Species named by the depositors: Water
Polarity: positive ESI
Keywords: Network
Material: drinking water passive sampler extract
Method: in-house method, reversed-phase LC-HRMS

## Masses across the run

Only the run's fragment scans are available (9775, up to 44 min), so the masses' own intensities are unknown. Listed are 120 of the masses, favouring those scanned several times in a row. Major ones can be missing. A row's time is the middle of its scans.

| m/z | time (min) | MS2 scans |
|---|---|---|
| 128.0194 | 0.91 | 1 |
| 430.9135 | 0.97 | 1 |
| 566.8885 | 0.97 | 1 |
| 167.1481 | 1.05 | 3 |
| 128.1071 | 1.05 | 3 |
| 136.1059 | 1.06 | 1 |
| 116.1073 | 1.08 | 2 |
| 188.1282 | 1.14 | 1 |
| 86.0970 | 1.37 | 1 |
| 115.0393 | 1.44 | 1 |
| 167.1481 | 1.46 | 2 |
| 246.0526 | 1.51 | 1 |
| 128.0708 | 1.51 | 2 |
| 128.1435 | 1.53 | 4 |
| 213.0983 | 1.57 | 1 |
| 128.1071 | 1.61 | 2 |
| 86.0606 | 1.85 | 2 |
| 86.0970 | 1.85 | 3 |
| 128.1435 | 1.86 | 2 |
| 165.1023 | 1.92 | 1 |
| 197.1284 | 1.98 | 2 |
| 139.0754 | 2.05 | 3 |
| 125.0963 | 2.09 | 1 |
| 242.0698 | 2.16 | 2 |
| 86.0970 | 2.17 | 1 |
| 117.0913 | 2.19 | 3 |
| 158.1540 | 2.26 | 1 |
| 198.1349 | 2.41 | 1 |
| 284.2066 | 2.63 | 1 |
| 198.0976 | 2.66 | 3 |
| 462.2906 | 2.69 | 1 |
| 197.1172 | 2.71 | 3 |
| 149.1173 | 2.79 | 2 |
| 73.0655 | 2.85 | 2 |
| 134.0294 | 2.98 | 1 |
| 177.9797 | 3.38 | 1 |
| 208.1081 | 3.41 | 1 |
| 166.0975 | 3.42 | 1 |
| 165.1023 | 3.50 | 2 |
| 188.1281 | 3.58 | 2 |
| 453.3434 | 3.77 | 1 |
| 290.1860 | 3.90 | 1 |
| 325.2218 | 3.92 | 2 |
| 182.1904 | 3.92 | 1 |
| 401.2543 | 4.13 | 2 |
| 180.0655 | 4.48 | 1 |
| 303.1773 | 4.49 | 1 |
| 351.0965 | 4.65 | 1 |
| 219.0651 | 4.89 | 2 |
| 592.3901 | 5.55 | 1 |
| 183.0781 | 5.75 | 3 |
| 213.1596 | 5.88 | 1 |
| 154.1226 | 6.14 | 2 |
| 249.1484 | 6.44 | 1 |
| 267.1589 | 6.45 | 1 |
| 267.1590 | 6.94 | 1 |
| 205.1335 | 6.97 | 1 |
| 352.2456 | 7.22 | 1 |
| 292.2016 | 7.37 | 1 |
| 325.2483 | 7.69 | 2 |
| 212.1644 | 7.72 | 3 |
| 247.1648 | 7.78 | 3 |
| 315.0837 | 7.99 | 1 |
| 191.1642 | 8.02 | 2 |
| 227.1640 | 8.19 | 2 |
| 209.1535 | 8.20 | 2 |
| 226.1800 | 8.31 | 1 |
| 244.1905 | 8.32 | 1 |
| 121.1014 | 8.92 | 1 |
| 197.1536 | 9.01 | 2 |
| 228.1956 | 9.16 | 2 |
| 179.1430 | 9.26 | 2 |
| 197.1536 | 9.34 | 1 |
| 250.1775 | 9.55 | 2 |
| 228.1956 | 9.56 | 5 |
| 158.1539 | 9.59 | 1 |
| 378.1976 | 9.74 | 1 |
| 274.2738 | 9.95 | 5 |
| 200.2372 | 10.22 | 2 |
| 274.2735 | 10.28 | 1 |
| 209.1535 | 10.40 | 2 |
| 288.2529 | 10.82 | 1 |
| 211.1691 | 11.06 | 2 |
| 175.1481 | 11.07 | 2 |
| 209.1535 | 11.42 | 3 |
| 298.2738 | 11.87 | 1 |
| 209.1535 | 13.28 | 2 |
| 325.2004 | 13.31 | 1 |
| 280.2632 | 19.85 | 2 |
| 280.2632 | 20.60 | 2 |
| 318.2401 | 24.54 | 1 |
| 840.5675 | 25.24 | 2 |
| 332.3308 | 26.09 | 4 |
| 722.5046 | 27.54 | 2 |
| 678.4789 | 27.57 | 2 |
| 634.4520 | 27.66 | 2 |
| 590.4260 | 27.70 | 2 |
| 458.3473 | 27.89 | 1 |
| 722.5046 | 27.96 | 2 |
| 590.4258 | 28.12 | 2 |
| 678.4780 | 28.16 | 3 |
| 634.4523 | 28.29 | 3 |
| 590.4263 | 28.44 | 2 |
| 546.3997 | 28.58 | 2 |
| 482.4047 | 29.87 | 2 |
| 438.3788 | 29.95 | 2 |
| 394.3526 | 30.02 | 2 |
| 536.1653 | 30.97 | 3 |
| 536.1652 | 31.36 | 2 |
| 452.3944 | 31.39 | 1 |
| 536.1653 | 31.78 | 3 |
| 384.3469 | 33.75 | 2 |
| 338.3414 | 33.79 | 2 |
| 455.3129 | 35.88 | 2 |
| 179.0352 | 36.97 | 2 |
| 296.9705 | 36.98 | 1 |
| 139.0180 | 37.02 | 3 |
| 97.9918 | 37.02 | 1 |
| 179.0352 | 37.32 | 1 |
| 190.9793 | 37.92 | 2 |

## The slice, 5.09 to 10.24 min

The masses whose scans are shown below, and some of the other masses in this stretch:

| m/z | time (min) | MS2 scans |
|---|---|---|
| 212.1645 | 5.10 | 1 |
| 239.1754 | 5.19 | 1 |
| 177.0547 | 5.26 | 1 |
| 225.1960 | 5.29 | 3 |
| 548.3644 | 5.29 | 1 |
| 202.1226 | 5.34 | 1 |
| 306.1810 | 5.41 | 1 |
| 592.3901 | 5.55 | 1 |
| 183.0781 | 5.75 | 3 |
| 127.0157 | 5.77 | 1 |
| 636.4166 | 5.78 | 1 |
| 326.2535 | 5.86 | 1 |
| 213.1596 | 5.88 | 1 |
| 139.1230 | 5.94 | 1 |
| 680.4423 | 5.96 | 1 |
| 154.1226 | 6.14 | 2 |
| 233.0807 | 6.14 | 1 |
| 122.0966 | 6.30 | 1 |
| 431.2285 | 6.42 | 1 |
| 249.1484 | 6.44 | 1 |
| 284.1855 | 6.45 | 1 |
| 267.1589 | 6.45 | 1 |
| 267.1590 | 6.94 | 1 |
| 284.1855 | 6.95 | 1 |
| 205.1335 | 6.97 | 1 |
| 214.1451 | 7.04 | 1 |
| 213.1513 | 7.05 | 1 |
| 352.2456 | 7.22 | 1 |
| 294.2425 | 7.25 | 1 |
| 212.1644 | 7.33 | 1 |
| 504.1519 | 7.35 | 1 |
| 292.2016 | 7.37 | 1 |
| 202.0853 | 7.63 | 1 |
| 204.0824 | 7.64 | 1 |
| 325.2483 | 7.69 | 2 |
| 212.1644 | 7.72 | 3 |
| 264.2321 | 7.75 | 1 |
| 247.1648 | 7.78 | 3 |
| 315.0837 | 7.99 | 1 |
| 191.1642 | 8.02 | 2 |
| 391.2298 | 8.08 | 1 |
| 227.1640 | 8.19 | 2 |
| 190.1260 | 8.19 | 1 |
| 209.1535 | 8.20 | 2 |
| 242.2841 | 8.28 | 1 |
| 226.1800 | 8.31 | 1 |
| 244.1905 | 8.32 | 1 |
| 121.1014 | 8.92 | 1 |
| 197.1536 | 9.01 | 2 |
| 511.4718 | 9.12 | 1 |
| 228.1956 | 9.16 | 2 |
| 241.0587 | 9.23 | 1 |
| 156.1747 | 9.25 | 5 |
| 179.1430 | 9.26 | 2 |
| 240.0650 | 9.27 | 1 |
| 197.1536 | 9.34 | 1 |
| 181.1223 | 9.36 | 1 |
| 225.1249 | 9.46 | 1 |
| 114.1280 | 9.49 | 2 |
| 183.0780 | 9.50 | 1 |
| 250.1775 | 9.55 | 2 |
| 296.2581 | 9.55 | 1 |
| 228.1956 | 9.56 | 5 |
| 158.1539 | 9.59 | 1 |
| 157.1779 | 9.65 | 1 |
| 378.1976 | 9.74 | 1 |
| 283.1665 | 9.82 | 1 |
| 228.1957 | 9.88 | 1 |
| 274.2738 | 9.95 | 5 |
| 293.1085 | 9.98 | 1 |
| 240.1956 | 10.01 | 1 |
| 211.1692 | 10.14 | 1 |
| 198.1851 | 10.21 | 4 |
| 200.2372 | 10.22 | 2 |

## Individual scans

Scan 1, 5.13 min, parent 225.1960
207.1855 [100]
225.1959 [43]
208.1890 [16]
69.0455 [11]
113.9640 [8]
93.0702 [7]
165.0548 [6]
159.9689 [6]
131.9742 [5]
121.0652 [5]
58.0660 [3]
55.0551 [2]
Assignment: C13H25N2O+; most likely C13H24N2O as [M+H]+. No structure assigned.
Candidates for C13H24N2O [M+H]+, with the chance of each: 1-(1H-imidazol-2-yl)decan-1-ol, CCCCCCCCCC(O)c1ncc[nH]1 (0.36) | 1-(1H-imidazol-2-yl)decan-2-ol, CCCCCCCCC(O)Cc1ncc[nH]1 (0.12) | CCCCCCCCCC(O)c1cnc[nH]1 (in silico) (0.04) | none of these (0.48)
Annotated peaks: m/z 225.1959 C13H25N2O+ (precursor) | m/z 207.1855 C13H23N2+ (H2O lost) | m/z 121.0652 C8H9O+ | m/z 93.0702 C7H9+ | m/z 69.0455 C3H5N2+

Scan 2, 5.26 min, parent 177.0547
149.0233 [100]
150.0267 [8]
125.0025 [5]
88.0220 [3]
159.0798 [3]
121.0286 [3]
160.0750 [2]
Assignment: Monoethyl phthalate, CCOC(=O)c1ccccc1C(=O)O or a close isomer (C10H10O4, [M+H-H2O]+).
Candidates for C10H10O4 [M+H-H2O]+, with the chance of each: Monoethyl phthalate, CCOC(=O)c1ccccc1C(=O)O (0.46) | none of these (0.54)
Annotated peaks: m/z 149.0233 C8H5O3+ (C2H4 lost)

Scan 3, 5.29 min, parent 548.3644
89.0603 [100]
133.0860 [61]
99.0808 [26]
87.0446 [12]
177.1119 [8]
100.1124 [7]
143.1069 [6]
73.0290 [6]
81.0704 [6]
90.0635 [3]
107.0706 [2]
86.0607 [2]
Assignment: C24H54NO12+; most likely C24H50O12 as [M+NH4]+. No structure assigned. Likely class: Organooxygen compounds.
Candidates for C24H50O12 [M+NH4]+, with the chance of each: CCC(COCCOCCOCCO)(COCCOCCOCCO)COCCOCCOCCO (0.11) | CCC(O)COCCOCCOCCOCCOCCOCCOCCOCCOCCOCCO (0.05) | OCCOCCOCCOCCOCCOCCCCC(O)COCCOCCOCCOCCO (in silico) (0.04) | OCCOCCOCCOCCOCCOCCCCOCCOCCOCCOCCOCCO (in silico) (0.03) | none of these (0.77)
Annotated peaks: m/z 177.1119 C8H17O4+ | m/z 143.1069 C8H15O2+ | m/z 133.0860 C6H13O3+ | m/z 99.0808 C6H11O+ | m/z 89.0603 C4H9O2+ | m/z 87.0446 C4H7O2+ | m/z 81.0704 C6H9+ | m/z 73.0290 C3H5O2+

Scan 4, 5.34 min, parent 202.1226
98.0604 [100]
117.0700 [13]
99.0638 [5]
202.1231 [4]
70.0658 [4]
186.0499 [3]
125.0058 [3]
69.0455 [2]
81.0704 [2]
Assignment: Composition C13H16NO+; not identified further.
Candidates, with the chance of each: 1-[(E)-3-phenylprop-2-enyl]pyrrolidin-2-one, O=C1CCCN1CC=Cc1ccccc1 as [M+H]+ (0.36) | 1-(3-hydroxy-3-phenylpropyl)pyrrolidin-2-one, O=C1CCCN1CCC(O)c1ccccc1 as [M+H-H2O]+ (0.07) | none of these (0.57)
Annotated peaks: m/z 202.1231 C13H16NO+ (precursor) | m/z 117.0700 C9H9+ (C4H7NO lost) | m/z 98.0604 C5H8NO+ | m/z 70.0658 C4H8N+

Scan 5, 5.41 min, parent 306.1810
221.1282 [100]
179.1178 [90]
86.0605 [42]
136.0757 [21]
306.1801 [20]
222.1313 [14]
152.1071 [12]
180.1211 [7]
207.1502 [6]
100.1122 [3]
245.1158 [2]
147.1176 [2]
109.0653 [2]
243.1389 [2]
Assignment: C16H24N3O3+; most likely C16H23N3O3 as [M+H]+. No structure assigned. Likely class: Diazinanes.
Candidates for C16H23N3O3 [M+H]+, with the chance of each: O=C(CC1COCCN1)Oc1cccc(N2CCNCC2)c1 (in silico) (0.11) | O=C(CC1COCCN1)N1CCN(c2ccccc2O)CC1 (0.08) | none of these (0.81)
Annotated peaks: m/z 306.1801 C16H24N3O3+ (precursor) | m/z 221.1282 C12H17N2O2+ (C4H7NO lost) | m/z 207.1502 C12H19N2O+ (C4H5NO2 lost) | m/z 179.1178 C10H15N2O+ | m/z 152.1071 C9H14NO+ | m/z 136.0757 C8H10NO+ | m/z 86.0605 C4H8NO+

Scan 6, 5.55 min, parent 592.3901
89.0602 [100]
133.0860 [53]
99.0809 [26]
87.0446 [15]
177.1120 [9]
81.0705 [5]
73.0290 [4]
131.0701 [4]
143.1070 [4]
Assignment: C26H58NO13+; most likely C26H54O13 as [M+NH4]+. No structure assigned. Likely class: Organooxygen compounds.
Candidates for C26H54O13 [M+NH4]+, with the chance of each: CCOCCOCCOCCOCCOCCOCCOCCOCCOCCOCCOCCOCCO (0.16) | OCCOCCOCCOCCOCCOCCCCOCCOCCOCCOCCOCCOCCO (0.09) | none of these (0.75)
Annotated peaks: m/z 177.1120 C8H17O4+ | m/z 133.0860 C6H13O3+ | m/z 131.0701 C6H11O3+ | m/z 99.0809 C6H11O+ | m/z 89.0602 C4H9O2+ | m/z 87.0446 C4H7O2+ | m/z 81.0705 C6H9+ | m/z 73.0290 C3H5O2+

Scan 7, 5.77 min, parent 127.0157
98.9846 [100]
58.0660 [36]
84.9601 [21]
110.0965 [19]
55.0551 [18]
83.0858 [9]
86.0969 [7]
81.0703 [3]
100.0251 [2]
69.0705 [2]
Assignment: Composition C2H8O4P+; not identified further. Possibly formed in the source.
Annotated peaks: m/z 98.9846 H4O4P+ (C2H4 lost)

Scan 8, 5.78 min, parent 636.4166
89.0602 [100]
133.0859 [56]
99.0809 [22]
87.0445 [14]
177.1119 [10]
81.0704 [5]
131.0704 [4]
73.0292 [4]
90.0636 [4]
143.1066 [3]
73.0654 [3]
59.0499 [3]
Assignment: C28H62NO14+; most likely C28H58O14 as [M+NH4]+. No structure assigned.
Annotated peaks: m/z 177.1119 C8H17O4+ | m/z 133.0859 C6H13O3+ | m/z 99.0809 C6H11O+ | m/z 89.0602 C4H9O2+ | m/z 87.0445 C4H7O2+ | m/z 81.0704 C6H9+

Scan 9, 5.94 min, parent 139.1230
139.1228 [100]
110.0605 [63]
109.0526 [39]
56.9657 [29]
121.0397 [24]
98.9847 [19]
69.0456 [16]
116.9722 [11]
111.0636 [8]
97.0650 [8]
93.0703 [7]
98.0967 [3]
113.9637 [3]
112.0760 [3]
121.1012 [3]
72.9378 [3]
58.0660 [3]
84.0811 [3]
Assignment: Best ion formula, uncertain: C8H15N2+. This spectrum alone may not be enough to confirm it. Much of the strong signal is not assigned to this ion.

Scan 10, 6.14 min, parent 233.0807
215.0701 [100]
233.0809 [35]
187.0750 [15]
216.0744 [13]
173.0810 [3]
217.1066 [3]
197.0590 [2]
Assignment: C13H13O4+; most likely C13H12O4 as [M+H]+. No structure assigned.
Annotated peaks: m/z 233.0809 C13H13O4+ (precursor) | m/z 215.0701 C13H11O3+ (H2O lost) | m/z 187.0750 C12H11O2+ (CH2O2 lost)

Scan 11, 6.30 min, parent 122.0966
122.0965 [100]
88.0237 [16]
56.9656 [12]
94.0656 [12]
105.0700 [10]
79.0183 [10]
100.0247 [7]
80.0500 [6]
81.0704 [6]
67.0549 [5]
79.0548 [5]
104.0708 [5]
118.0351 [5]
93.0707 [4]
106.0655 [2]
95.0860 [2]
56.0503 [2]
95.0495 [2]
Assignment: Best ion formula, uncertain: C8H12N+. This spectrum alone may not be enough to confirm it.
Annotated peaks: m/z 122.0965 C8H12N+ (precursor) | m/z 106.0655 C7H8N+ (CH4 lost) | m/z 105.0700 C8H9+ (NH3 lost) | m/z 95.0860 C7H11+ (HCN lost) | m/z 94.0656 C6H8N+ (C2H4 lost) | m/z 93.0707 C7H9+ (CH3N lost) | m/z 81.0704 C6H9+ (C2H3N lost) | m/z 80.0500 C5H6N+ (C3H6 lost) | m/z 79.0548 C6H7+ (C2H5N lost) | m/z 67.0549 C5H7+ (C3H5N lost) | m/z 56.0503 C3H6N+ (C5H6 lost)

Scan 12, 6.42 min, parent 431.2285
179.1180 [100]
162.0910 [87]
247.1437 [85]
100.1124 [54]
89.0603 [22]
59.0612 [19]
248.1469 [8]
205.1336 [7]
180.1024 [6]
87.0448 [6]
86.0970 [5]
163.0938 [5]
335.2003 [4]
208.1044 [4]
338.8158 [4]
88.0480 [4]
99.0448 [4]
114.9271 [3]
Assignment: Small ions: 162.0910 C10H12NO+, 100.1124 C6H14N+. Tentative formulas, best first: C22H31N4O5+ 0.35.

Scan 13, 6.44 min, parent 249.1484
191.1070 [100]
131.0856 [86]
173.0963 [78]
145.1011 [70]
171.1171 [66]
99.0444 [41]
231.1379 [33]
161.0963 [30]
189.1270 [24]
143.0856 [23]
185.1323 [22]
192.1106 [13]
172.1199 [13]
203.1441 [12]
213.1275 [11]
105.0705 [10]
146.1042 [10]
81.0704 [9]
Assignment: Composition C15H21O3+; not identified further. Another ion of the same compound would help confirm this.
Annotated peaks: m/z 231.1379 C15H19O2+ (H2O lost) | m/z 213.1275 C15H17O+ (2 H2O lost) | m/z 191.1070 C12H15O2+ (C3H6O lost) | m/z 189.1270 C13H17O+ (C2H4O2 lost) | m/z 185.1323 C14H17+ (CH2O2 + H2O lost) | m/z 173.0963 C12H13O+ (C3H8O2 lost) | m/z 171.1171 C13H15+ (C2H6O3 lost) | m/z 161.0963 C11H13O+ (C4H8O2 lost) | m/z 145.1011 C11H13+ | m/z 143.0856 C11H11+ | m/z 131.0856 C10H11+ | m/z 105.0705 C8H9+ | m/z 99.0444 C5H7O2+ | m/z 81.0704 C6H9+

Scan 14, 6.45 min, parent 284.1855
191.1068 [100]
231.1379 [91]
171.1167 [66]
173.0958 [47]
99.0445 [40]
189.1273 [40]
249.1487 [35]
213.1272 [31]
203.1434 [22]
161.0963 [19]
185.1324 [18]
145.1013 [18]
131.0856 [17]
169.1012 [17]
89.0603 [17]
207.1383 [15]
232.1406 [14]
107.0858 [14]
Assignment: C15H26NO4+; most likely C15H22O4 as [M+NH4]+. No structure assigned.
Annotated peaks: m/z 249.1487 C15H21O3+ (H2O + NH3 lost) | m/z 231.1379 C15H19O2+ (2 H2O + NH3 lost) | m/z 213.1272 C15H17O+ | m/z 207.1383 C13H19O2+ (C2H7NO2 lost) | m/z 203.1434 C14H19O+ | m/z 191.1068 C12H15O2+ | m/z 189.1273 C13H17O+ | m/z 185.1324 C14H17+ | m/z 173.0958 C12H13O+ | m/z 171.1167 C13H15+ | m/z 169.1012 C13H13+ | m/z 145.1013 C11H13+ | m/z 131.0856 C10H11+ | m/z 107.0858 C8H11+ | m/z 99.0445 C5H7O2+

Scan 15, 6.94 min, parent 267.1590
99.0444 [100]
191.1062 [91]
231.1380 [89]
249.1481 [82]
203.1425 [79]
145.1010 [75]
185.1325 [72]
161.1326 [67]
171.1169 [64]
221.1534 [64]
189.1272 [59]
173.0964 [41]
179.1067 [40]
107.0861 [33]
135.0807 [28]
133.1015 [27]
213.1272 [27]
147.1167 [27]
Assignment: Level 3: related to the [M+H]+ ion of 14-Hydroxy-Parthenolide, C=C1C(=O)OC2C1CCC(CO)=CCCC1(C)OC21, with +H2 (+2.0157 Da). Ion C15H23O4+, neutral C15H22O4. The link is tentative.
Annotated peaks: m/z 249.1481 C15H21O3+ (H2O lost) | m/z 231.1380 C15H19O2+ (2 H2O lost) | m/z 221.1534 C14H21O2+ (CH2O2 lost) | m/z 213.1272 C15H17O+ (3 H2O lost) | m/z 203.1425 C14H19O+ (CH2O2 + H2O lost) | m/z 191.1062 C12H15O2+ (C3H8O2 lost) | m/z 189.1272 C13H17O+ (C2H6O3 lost) | m/z 185.1325 C14H17+ | m/z 179.1067 C11H15O2+ (C4H8O2 lost) | m/z 173.0964 C12H13O+ | m/z 171.1169 C13H15+ | m/z 161.1326 C12H17+ | m/z 147.1167 C11H15+ | m/z 145.1010 C11H13+ | m/z 135.0807 C9H11O+ | m/z 133.1015 C10H13+ | m/z 107.0861 C8H11+

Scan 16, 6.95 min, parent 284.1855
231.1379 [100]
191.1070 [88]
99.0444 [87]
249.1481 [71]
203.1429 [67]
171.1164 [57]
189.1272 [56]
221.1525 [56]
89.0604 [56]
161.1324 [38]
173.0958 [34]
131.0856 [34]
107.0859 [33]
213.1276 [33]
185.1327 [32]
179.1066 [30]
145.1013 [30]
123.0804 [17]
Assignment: Appears at about the same time as scan 15, and the two masses fit one molecule, C15H22O4, as [M+H]+ there and [M+NH4]+ here. The ion is then C15H26NO4+.
Annotated peaks: m/z 249.1481 C15H21O3+ (H2O + NH3 lost) | m/z 231.1379 C15H19O2+ (2 H2O + NH3 lost) | m/z 213.1276 C15H17O+ | m/z 203.1429 C14H19O+ | m/z 191.1070 C12H15O2+ | m/z 189.1272 C13H17O+ | m/z 185.1327 C14H17+ | m/z 179.1066 C11H15O2+ | m/z 173.0958 C12H13O+ | m/z 171.1164 C13H15+ | m/z 161.1324 C12H17+ | m/z 145.1013 C11H13+ | m/z 131.0856 C10H11+ | m/z 123.0804 C8H11O+ | m/z 107.0859 C8H11+ | m/z 99.0444 C5H7O2+

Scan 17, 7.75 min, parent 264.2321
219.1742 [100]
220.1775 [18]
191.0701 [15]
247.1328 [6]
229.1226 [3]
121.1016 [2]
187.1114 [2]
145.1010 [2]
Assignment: Composition C17H30NO+; not identified further.
Annotated peaks: m/z 219.1742 C15H23O+ (C2H7N lost)

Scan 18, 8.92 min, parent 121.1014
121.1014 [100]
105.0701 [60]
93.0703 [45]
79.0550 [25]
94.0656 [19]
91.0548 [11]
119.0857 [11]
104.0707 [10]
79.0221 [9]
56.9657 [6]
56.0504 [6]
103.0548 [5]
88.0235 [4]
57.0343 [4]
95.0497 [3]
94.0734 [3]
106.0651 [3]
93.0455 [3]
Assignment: Composition C9H13+; not identified further.
Annotated peaks: m/z 121.1014 C9H13+ (precursor) | m/z 105.0701 C8H9+ (CH4 lost) | m/z 93.0703 C7H9+ (C2H4 lost) | m/z 91.0548 C7H7+ (C2H6 lost) | m/z 79.0550 C6H7+ (C3H6 lost)

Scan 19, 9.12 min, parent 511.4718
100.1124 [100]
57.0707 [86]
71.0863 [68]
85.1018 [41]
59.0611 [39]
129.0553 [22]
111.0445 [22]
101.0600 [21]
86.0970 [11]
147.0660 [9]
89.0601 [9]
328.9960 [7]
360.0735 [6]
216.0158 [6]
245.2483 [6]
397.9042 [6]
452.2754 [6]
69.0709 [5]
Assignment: Small ions: 111.0445 C6H7O2+, 101.0600 C5H9O2+, 100.1124 C6H14N+, 89.0601 C4H9O2+.

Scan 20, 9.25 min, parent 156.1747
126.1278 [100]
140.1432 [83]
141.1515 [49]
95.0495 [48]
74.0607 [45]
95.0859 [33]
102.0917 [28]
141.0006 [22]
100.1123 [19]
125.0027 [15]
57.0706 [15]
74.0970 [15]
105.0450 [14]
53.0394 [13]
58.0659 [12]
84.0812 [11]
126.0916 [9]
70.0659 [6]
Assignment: Composition C10H22N+; not identified further.
Candidates for C10H22N [M]+, with the chance of each: 1,1,4,4-tetramethylazepan-1-ium, CC1(C)CCC[N+](C)(C)CC1 (0.09) | 1,1,2,2,3,3-hexamethylpyrrolidin-1-ium, CC1(C)CC[N+](C)(C)C1(C)C (0.04) | none of these (0.87)
Annotated peaks: m/z 140.1432 C9H18N+ (CH4 lost) | m/z 126.1278 C8H16N+ (C2H6 lost) | m/z 100.1123 C6H14N+ (C4H8 lost) | m/z 84.0812 C5H10N+ (C5H12 lost) | m/z 74.0970 C4H12N+ (C6H10 lost) | m/z 70.0659 C4H8N+ (C6H14 lost) | m/z 58.0659 C3H8N+ (C7H14 lost) | m/z 57.0706 C4H9+ (C6H13N lost) | m/z 53.0394 C4H5+

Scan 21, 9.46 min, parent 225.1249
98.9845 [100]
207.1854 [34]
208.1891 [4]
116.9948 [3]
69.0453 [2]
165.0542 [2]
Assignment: C9H22O4P+; most likely C9H21O4P as [M+H]+. No structure assigned. Likely class: Organic phosphoric acids and derivatives.
Annotated peaks: m/z 98.9845 H4O4P+

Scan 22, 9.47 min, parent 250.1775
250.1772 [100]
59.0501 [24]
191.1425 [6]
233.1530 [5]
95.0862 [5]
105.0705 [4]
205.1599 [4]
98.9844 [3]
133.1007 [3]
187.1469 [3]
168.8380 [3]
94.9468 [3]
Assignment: Tentatively 13-aminotridec-8-enoic acid, NCCCCC=CCCCCCCC(=O)O or a related isomer (C13H25NO2, [M+Na]+). Likely class: Fatty Acyls. Another ion of the same compound would help confirm this.
Annotated peaks: m/z 250.1772 C13H25NNaO2+ (precursor) | m/z 191.1425 C13H19O+ | m/z 133.1007 C10H13+ | m/z 105.0705 C8H9+ | m/z 95.0862 C7H11+ | m/z 59.0501 C3H7O+

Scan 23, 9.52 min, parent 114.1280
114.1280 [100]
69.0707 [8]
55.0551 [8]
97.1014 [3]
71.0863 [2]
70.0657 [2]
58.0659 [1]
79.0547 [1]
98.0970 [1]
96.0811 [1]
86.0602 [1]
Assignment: C7H16N+; most likely C7H15N as [M+H]+. No structure assigned.
Candidates for C7H15N [M+H]+, with the chance of each: Azocane, C1CCCNCCC1 (0.10) | 2,6-Dimethylpiperidine, CC1CCCC(C)N1 (0.04) | hept-6-en-1-amine, C=CCCCCCN (0.03) | N-ethenyl-3-methylbutan-1-amine, C=CNCCC(C)C (0.03) | none of these (0.80)
Annotated peaks: m/z 114.1280 C7H16N+ (precursor) | m/z 98.0970 C6H12N+ (CH4 lost) | m/z 97.1014 C7H13+ (NH3 lost) | m/z 71.0863 C5H11+ (C2H5N lost) | m/z 70.0657 C4H8N+ (C3H8 lost) | m/z 69.0707 C5H9+ (C2H7N lost) | m/z 58.0659 C3H8N+ (C4H8 lost) | m/z 55.0551 C4H7+ (C3H9N lost)

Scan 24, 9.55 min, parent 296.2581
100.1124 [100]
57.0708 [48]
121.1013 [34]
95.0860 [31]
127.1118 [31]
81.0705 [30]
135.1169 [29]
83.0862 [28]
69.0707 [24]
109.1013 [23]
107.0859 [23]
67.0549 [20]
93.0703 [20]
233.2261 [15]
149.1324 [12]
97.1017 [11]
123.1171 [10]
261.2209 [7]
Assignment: Composition C18H34NO2+; not identified further.
Annotated peaks: m/z 261.2209 C18H29O+ (H2O + NH3 lost) | m/z 233.2261 C17H29+ (CH5NO2 lost) | m/z 149.1324 C11H17+ | m/z 135.1169 C10H15+ | m/z 127.1118 C8H15O+ | m/z 123.1171 C9H15+ | m/z 121.1013 C9H13+ | m/z 109.1013 C8H13+ | m/z 107.0859 C8H11+ | m/z 100.1124 C6H14N+ | m/z 97.1017 C7H13+ | m/z 95.0860 C7H11+ | m/z 93.0703 C7H9+ | m/z 83.0862 C6H11+ | m/z 81.0705 C6H9+ | m/z 69.0707 C5H9+ | m/z 67.0549 C5H7+ | m/z 57.0708 C4H9+

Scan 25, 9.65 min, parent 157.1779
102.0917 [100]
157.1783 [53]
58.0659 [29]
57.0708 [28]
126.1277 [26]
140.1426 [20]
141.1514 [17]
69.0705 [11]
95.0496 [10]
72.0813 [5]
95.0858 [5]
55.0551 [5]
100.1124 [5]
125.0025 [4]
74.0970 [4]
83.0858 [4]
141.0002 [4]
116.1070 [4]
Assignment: Composition C10H22N+; not identified further. What was isolated is the M+1 isotope of that ion.

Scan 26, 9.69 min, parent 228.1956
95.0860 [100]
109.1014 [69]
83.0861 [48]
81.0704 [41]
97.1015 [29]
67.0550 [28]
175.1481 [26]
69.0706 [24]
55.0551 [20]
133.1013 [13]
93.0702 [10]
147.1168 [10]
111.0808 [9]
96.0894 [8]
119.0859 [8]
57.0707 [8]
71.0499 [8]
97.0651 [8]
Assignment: This mass peaks at the same time as that of scan 22, and together they fit one molecule, C13H25NO2, as [M+Na]+ there and [M+H]+ here. So this ion is probably C13H26NO2+.
Annotated peaks: m/z 175.1481 C13H19+ (2 H2O + NH3 lost) | m/z 147.1168 C11H15+ | m/z 133.1013 C10H13+ | m/z 119.0859 C9H11+ | m/z 111.0808 C7H11O+ | m/z 109.1014 C8H13+ | m/z 97.1015 C7H13+ | m/z 97.0651 C6H9O+ | m/z 95.0860 C7H11+ | m/z 93.0702 C7H9+ | m/z 83.0861 C6H11+ | m/z 81.0704 C6H9+ | m/z 71.0499 C4H7O+ | m/z 69.0706 C5H9+ | m/z 67.0550 C5H7+ | m/z 57.0707 C4H9+ | m/z 55.0551 C4H7+

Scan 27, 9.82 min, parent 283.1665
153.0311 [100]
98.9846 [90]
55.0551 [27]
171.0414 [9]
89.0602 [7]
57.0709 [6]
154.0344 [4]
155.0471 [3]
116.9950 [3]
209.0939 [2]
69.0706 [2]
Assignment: C12H28O5P+; most likely C12H27O5P as [M+H]+. No structure assigned. Likely class: Organic phosphoric acids and derivatives.
Candidates for C12H27O5P [M+H]+, with the chance of each: dibutyl 3-hydroxybutyl phosphate, CCCCOP(=O)(OCCCC)OCCC(C)O (0.07) | CCCCOP(=O)(OCCCC)OCC(O)CC (in silico) (0.04) | none of these (0.89)
Annotated peaks: m/z 171.0414 C4H12O5P+ | m/z 153.0311 C4H10O4P+ | m/z 98.9846 H4O4P+ | m/z 89.0602 C4H9O2+ | m/z 57.0709 C4H9+ | m/z 55.0551 C4H7+

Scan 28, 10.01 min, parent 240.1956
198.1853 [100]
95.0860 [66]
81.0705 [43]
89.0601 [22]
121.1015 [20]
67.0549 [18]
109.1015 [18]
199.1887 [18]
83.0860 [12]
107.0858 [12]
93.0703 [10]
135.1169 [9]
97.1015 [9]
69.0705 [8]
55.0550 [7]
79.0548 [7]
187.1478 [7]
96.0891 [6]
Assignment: Composition C14H26NO2+; not identified further.
Annotated peaks: m/z 198.1853 C12H24NO+ (C2H2O lost) | m/z 187.1478 C14H19+ (2 H2O + NH3 lost) | m/z 135.1169 C10H15+ | m/z 121.1015 C9H13+ | m/z 109.1015 C8H13+ | m/z 107.0858 C8H11+ | m/z 97.1015 C7H13+ | m/z 95.0860 C7H11+ | m/z 93.0703 C7H9+ | m/z 83.0860 C6H11+ | m/z 81.0705 C6H9+ | m/z 79.0548 C6H7+ | m/z 69.0705 C5H9+ | m/z 67.0549 C5H7+ | m/z 55.0550 C4H7+

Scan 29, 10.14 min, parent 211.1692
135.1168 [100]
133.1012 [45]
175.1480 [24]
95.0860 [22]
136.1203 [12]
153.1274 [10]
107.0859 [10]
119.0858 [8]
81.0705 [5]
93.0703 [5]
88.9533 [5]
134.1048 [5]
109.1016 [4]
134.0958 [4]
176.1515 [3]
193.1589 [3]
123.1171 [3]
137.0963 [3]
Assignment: C13H23O2+; most likely C13H22O2 as [M+H]+. No structure assigned.
Annotated peaks: m/z 175.1480 C13H19+ (2 H2O lost) | m/z 153.1274 C10H17O+ (C3H6O lost) | m/z 135.1168 C10H15+ (C3H8O2 lost) | m/z 133.1012 C10H13+ | m/z 107.0859 C8H11+ | m/z 95.0860 C7H11+ | m/z 93.0703 C7H9+ | m/z 81.0705 C6H9+

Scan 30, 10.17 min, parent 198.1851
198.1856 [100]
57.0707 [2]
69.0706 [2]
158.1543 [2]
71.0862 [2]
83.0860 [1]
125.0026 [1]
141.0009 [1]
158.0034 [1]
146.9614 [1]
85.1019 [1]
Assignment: Composition C12H24NO+; not identified further.
Annotated peaks: m/z 198.1856 C12H24NO+ (precursor) | m/z 158.1543 C9H20NO+ (C3H4 lost) | m/z 85.1019 C6H13+ | m/z 83.0860 C6H11+ | m/z 71.0862 C5H11+ | m/z 69.0706 C5H9+ | m/z 57.0707 C4H9+

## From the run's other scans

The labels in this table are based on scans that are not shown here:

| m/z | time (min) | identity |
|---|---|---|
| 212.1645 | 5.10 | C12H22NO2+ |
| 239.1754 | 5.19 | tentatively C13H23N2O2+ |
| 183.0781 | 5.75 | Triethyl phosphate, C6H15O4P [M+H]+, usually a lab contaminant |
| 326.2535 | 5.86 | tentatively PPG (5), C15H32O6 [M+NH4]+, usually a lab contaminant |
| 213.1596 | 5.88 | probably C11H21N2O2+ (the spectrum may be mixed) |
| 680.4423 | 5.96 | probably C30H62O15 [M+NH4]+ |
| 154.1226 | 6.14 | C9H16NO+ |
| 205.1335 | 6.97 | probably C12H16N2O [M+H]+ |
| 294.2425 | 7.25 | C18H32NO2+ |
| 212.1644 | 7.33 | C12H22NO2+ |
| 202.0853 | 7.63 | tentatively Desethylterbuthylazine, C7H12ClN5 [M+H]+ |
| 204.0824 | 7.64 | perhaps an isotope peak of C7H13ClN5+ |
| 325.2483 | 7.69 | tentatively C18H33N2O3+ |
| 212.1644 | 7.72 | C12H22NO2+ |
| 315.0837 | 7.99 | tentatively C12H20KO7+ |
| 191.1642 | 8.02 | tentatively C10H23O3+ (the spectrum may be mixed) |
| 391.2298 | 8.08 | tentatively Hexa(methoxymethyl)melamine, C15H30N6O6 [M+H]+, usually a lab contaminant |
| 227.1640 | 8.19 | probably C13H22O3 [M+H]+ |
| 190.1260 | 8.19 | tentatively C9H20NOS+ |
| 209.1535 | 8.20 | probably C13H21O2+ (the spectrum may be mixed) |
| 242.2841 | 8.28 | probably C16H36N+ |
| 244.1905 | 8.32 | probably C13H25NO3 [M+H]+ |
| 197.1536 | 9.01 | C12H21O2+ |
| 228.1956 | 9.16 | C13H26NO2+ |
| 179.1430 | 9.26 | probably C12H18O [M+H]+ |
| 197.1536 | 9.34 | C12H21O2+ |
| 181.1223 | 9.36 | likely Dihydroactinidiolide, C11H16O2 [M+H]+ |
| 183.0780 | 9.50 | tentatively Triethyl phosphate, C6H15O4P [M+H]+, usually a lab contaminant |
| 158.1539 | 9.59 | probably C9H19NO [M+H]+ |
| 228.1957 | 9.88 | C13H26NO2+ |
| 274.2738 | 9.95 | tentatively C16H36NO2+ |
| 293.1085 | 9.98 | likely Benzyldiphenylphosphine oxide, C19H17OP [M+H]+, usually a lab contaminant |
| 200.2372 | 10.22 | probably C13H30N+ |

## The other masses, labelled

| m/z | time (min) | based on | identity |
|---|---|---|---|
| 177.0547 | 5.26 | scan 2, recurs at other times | Monoethyl phthalate or an isomer, C10H10O4 [M+H-H2O]+, usually a lab contaminant (perhaps background, or a peak's tail) |
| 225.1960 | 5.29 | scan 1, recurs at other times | probably C13H24N2O [M+H]+ (perhaps background, or a peak's tail) |
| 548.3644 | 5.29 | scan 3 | probably C24H50O12 [M+NH4]+ |
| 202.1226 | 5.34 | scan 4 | C13H16NO+ |
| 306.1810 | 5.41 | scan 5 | probably C16H23N3O3 [M+H]+ |
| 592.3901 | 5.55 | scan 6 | probably C26H54O13 [M+NH4]+ |
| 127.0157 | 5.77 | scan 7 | probably C2H8O4P+ |
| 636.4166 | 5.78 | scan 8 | probably C28H58O14 [M+NH4]+ |
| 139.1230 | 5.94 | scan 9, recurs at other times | tentatively C8H15N2+ (the spectrum may be mixed) (perhaps background, or a peak's tail) |
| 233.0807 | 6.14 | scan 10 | probably C13H12O4 [M+H]+ |
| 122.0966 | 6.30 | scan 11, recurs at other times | tentatively C8H12N+ (perhaps background, or a peak's tail) |
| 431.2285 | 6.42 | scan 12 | unknown |
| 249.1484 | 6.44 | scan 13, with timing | probably [M+H-H2O]+ of the molecule that gives 284.1855 (C15H22O4) |
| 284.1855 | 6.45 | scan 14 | probably C15H22O4 [M+NH4]+ |
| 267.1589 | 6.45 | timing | probably [M+H]+ of the molecule that gives 284.1855 (C15H22O4) |
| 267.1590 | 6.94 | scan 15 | probably C15H22O4 [M+H]+ |
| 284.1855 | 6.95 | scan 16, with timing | probably [M+NH4]+ of the molecule that gives 267.1590 (C15H22O4) |
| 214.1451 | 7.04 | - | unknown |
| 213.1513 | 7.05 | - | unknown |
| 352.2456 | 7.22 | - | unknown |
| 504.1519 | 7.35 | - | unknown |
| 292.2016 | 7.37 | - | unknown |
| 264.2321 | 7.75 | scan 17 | C17H30NO+ |
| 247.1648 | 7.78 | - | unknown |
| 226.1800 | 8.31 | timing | probably [M+H-H2O]+ of the molecule that gives 244.1905 (C13H25NO3) |
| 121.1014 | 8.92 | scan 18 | C9H13+ |
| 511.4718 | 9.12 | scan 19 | unknown |
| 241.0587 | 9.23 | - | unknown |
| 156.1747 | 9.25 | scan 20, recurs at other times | C10H22N+ (perhaps background, or a peak's tail) |
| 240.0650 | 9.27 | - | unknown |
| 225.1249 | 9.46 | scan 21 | probably C9H21O4P [M+H]+ |
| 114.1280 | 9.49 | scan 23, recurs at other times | probably C7H15N [M+H]+ (perhaps background, or a peak's tail) |
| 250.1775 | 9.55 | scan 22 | tentatively 13-aminotridec-8-enoic acid or an isomer, C13H25NO2 [M+Na]+ |
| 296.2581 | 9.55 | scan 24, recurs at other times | C18H34NO2+ (perhaps background, or a peak's tail) |
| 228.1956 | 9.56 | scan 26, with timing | probably [M+H]+ of the molecule that gives 250.1775 (tentatively 13-aminotridec-8-enoic acid or an isomer) |
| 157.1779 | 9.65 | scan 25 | perhaps an isotope peak of C10H22N+ |
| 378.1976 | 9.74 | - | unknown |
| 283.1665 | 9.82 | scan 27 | probably C12H27O5P [M+H]+ |
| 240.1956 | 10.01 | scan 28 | C14H26NO2+ |
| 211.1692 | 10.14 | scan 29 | probably C13H22O2 [M+H]+ |
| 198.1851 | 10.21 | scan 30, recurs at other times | C12H24NO+ (perhaps background, or a peak's tail) |

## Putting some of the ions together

- At 6.45 min, 3 masses probably come from one molecule, C15H22O4: 284.1855 [M+NH4]+, 267.1589 [M+H]+ and 249.1484 [M+H-H2O]+.
- At 6.94 min, 2 masses probably come from one molecule, C15H22O4: 267.1590 [M+H]+ and 284.1855 [M+NH4]+.
- At 8.32 min, 2 masses probably come from one molecule, C13H25NO3: 244.1905 [M+H]+ and 226.1800 [M+H-H2O]+.
- At 9.55 min, 2 masses probably come from one molecule, tentatively 13-aminotridec-8-enoic acid or an isomer (C13H25NO2): 250.1775 [M+Na]+ and 228.1956 [M+H]+.